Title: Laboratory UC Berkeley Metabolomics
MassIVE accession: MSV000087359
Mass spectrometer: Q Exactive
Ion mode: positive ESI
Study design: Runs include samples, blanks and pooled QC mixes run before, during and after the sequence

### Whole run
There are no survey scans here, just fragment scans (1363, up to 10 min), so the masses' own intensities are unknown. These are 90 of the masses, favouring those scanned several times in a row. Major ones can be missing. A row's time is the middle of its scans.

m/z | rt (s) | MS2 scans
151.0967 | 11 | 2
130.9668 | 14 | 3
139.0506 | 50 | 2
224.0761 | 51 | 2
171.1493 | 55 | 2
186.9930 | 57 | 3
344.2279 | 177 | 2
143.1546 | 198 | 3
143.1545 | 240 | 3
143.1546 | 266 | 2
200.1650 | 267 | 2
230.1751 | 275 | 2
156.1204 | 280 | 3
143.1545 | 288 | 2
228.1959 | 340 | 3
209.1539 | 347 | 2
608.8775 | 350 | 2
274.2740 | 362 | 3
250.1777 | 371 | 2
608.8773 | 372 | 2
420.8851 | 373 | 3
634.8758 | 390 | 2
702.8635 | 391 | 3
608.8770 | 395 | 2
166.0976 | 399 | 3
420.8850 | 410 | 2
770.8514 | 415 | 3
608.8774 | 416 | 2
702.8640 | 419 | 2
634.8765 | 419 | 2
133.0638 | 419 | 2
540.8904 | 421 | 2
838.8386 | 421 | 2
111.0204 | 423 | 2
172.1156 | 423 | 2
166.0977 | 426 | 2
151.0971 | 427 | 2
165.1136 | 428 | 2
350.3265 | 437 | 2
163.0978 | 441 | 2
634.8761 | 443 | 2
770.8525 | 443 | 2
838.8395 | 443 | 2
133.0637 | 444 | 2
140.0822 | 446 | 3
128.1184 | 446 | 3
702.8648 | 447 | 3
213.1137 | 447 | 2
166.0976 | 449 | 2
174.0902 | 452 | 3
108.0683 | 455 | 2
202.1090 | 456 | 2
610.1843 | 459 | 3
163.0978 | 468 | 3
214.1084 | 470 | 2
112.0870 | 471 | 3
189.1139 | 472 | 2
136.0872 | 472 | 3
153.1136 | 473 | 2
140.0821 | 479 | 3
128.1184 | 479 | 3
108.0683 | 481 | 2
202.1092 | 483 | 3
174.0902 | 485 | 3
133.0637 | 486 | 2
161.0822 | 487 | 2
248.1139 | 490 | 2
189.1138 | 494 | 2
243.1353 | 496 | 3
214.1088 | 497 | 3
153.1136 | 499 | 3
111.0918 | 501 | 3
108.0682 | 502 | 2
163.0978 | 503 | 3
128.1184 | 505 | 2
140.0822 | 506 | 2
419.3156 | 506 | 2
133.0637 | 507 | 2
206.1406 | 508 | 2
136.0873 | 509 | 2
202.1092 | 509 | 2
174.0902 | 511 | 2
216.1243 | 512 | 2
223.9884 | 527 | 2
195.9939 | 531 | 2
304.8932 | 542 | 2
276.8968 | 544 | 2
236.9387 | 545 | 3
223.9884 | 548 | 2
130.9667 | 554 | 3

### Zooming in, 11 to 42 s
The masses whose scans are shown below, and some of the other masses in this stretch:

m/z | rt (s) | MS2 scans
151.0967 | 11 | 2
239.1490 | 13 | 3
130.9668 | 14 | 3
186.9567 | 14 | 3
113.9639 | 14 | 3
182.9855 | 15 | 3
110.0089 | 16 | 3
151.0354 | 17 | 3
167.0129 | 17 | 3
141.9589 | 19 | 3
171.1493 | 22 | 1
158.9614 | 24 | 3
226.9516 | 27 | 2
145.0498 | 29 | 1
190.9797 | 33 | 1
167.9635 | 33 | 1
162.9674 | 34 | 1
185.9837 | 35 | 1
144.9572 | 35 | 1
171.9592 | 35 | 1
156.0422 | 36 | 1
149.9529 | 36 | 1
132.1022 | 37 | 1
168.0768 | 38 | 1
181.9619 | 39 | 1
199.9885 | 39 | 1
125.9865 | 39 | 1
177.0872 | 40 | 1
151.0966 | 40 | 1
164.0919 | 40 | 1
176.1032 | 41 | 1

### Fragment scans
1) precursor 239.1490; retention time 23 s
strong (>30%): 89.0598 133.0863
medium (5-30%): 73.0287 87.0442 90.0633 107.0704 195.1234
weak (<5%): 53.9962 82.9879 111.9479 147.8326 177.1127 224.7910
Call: [M+H]+ of C10H22O6; best candidate, uncertain: pentaethylene glycol, OCCOCCOCCOCCOCCO. Estimated probability 0.68. Class: Organooxygen compounds.
Peaks:
73.0287: C3H5O2+
87.0442: C4H7O2+
89.0598: C4H9O2+
107.0704: C4H11O3+
133.0863: C6H13O3+
177.1127: C8H17O4+ (loss of C2H6O2)
195.1234: C8H19O5+ (loss of C2H4O)
Candidates for C10H22O6 [M+H]+, with the chance of each:
pentaethylene glycol, OCCOCCOCCOCCOCCO, p=68%
something else, p=32%

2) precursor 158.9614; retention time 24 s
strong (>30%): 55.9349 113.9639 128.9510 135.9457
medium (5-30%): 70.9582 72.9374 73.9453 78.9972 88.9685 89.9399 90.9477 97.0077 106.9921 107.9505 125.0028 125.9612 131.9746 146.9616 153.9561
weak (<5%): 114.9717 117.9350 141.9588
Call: Likely salt cluster ion. Estimated probability 0.80.

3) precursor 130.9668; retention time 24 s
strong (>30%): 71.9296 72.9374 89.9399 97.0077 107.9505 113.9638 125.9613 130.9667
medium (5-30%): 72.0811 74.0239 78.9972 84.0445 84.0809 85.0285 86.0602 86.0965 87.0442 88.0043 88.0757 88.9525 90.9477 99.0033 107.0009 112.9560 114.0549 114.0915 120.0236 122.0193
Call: Likely iron adduct ion: FeC2H5NO2+. Estimated probability 0.97.

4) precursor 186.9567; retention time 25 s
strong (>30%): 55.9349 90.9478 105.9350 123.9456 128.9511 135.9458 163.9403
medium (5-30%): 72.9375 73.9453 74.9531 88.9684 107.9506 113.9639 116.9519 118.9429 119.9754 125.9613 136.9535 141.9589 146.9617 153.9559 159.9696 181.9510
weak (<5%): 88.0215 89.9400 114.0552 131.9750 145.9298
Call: Likely inorganic or metal-containing ion. Estimated probability 0.80.

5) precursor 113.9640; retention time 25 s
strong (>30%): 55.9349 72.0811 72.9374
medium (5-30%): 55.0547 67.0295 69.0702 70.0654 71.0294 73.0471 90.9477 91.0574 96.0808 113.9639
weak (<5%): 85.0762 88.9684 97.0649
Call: Likely iron adduct ion: FeC2H4NO+. A better scan would help confirm this. Estimated probability 0.95.

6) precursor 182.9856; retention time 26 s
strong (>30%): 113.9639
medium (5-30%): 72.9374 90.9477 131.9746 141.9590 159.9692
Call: Likely inorganic or metal-containing ion. Estimated probability 0.80.

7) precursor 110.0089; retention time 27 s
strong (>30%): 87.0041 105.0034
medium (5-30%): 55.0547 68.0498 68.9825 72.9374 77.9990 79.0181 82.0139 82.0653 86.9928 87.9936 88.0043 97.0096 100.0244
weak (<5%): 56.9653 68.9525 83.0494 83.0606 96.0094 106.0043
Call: Likely magnesium adduct ion: MgC3H4NO2+. Estimated probability 0.94.

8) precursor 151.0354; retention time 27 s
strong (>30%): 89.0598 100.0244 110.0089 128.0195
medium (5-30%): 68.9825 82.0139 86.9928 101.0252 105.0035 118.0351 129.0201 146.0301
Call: Likely magnesium adduct ion: MgC5H7N2O2+. Estimated probability 0.79.

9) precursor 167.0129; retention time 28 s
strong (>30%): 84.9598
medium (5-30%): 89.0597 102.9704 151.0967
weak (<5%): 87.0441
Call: Likely inorganic or metal-containing ion. Estimated probability 0.80.

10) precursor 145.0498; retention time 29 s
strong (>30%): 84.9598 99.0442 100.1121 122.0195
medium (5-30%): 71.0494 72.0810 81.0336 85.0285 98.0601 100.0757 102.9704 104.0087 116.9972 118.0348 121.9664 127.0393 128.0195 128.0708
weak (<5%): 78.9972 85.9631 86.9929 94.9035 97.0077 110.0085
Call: Ion formula C6H9O4+; adduct and structure open. Much of the strong signal is not assigned to this ion.

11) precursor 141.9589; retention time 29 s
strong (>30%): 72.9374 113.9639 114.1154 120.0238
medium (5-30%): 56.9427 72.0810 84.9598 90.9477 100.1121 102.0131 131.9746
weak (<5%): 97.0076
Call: Likely inorganic or metal-containing ion. Estimated probability 0.80.

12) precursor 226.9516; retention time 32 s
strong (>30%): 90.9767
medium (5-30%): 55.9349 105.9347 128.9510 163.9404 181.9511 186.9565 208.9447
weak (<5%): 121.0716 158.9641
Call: Likely salt cluster ion. Estimated probability 0.80.

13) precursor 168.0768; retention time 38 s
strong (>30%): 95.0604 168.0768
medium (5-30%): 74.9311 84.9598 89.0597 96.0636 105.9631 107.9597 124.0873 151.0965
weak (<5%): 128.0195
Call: Likely Spinacine, O=C(O)C1Cc2[nH]cnc2CN1 (C7H9N3O2, [M+H]+). Estimated probability 0.78. Class: Carboxylic acids and derivatives.
Peaks:
95.0604: C5H7N2+ (loss of C2H3NO2)
124.0873: C6H10N3+ (loss of CO2)
168.0768: C7H10N3O2+ (precursor)
Candidates for C7H9N3O2 [M+H]+, with the chance of each:
Spinacine, O=C(O)C1Cc2[nH]cnc2CN1, p=78%
something else, p=22%

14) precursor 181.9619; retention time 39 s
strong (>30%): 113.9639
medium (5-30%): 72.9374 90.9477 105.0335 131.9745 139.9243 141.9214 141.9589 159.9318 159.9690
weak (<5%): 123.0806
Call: Likely inorganic or metal-containing ion. Estimated probability 0.65.

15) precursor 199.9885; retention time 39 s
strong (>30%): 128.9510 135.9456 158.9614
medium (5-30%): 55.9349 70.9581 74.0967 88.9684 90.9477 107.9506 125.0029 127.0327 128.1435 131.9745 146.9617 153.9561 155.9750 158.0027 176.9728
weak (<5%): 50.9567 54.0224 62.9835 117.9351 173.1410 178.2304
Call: Likely inorganic or metal-containing ion. Estimated probability 0.80.

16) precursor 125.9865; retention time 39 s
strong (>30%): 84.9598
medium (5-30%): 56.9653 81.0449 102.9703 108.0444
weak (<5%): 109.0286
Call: Likely calcium adduct ion: CaC3H4NO2+. Estimated probability 0.65.

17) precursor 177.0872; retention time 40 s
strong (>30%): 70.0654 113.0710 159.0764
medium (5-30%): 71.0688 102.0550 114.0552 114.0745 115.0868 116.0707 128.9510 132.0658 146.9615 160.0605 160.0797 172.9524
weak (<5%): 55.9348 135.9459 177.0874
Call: [M+H]+ of C6H12N2O4; best candidate, uncertain: 2-amino-5-(carboxyamino)pentanoic acid, NC(CCCNC(=O)O)C(=O)O. Estimated probability 0.60. Class: Carboxylic acids and derivatives.
Peaks:
70.0654: C4H8N+
102.0550: C4H8NO2+ (loss of C2H5NO2)
113.0710: C5H9N2O+ (loss of CH2O2 + H2O)
114.0552: C5H8NO2+ (loss of CH5NO2)
115.0868: C5H11N2O+ (loss of CH2O3)
116.0707: C5H10NO2+ (loss of CH3NO2)
132.0658: C5H10NO3+ (loss of CH3NO)
159.0764: C6H11N2O3+ (loss of H2O)
160.0605: C6H10NO4+ (loss of NH3)
177.0874: C6H13N2O4+ (precursor)
Candidates for C6H12N2O4 [M+H]+, with the chance of each:
2-amino-5-(carboxyamino)pentanoic acid, NC(CCCNC(=O)O)C(=O)O, p=60%
[3-(carboxyamino)-2-methylpropyl]carbamic acid, CC(CNC(=O)O)CNC(=O)O, p=3%
something else, p=37%

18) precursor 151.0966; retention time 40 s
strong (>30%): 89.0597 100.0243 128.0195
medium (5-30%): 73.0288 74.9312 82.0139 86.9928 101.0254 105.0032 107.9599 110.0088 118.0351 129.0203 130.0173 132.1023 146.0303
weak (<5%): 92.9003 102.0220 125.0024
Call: Ion formula C6H15O4+; adduct and structure open. Much of the strong signal is not assigned to this ion.

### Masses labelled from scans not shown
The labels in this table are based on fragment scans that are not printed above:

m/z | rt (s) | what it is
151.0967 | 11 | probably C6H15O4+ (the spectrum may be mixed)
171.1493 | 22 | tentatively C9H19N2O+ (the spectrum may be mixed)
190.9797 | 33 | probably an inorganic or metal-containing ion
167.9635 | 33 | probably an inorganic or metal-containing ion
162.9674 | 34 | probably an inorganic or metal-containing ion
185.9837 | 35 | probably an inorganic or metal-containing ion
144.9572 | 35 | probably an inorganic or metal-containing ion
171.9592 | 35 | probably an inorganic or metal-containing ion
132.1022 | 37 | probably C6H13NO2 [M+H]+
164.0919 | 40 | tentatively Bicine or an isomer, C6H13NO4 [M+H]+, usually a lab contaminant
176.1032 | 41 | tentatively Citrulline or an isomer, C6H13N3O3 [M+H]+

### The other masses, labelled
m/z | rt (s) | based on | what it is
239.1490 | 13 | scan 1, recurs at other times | tentatively pentaethylene glycol, C10H22O6 [M+H]+, usually a lab contaminant (perhaps background, or a peak's tail)
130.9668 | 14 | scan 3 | probably an iron adduct ion
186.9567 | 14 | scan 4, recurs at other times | probably an inorganic or metal-containing ion (perhaps background, or a peak's tail)
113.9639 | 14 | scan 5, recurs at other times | probably an iron adduct ion (perhaps background, or a peak's tail)
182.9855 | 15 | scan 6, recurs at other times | probably an inorganic or metal-containing ion (perhaps background, or a peak's tail)
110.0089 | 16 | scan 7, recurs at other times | probably a magnesium adduct ion (perhaps background, or a peak's tail)
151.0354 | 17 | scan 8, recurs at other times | probably a magnesium adduct ion (perhaps background, or a peak's tail)
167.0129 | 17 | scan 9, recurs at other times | probably an inorganic or metal-containing ion (perhaps background, or a peak's tail)
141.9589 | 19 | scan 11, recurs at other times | probably an inorganic or metal-containing ion (perhaps background, or a peak's tail)
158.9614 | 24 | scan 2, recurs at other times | probably a salt cluster ion (perhaps background, or a peak's tail)
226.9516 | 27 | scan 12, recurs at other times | probably a salt cluster ion (perhaps background, or a peak's tail)
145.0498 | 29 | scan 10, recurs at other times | probably C6H9O4+ (the spectrum may be mixed) (perhaps background, or a peak's tail)
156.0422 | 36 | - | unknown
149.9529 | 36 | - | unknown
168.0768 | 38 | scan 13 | likely Spinacine, C7H9N3O2 [M+H]+
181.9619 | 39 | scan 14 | probably an inorganic or metal-containing ion
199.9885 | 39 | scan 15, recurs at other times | probably an inorganic or metal-containing ion (perhaps background, or a peak's tail)
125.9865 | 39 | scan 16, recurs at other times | probably a calcium adduct ion (perhaps background, or a peak's tail)
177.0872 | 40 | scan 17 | tentatively 2-amino-5-(carboxyamino)pentanoic acid, C6H12N2O4 [M+H]+
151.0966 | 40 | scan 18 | probably C6H15O4+ (the spectrum may be mixed)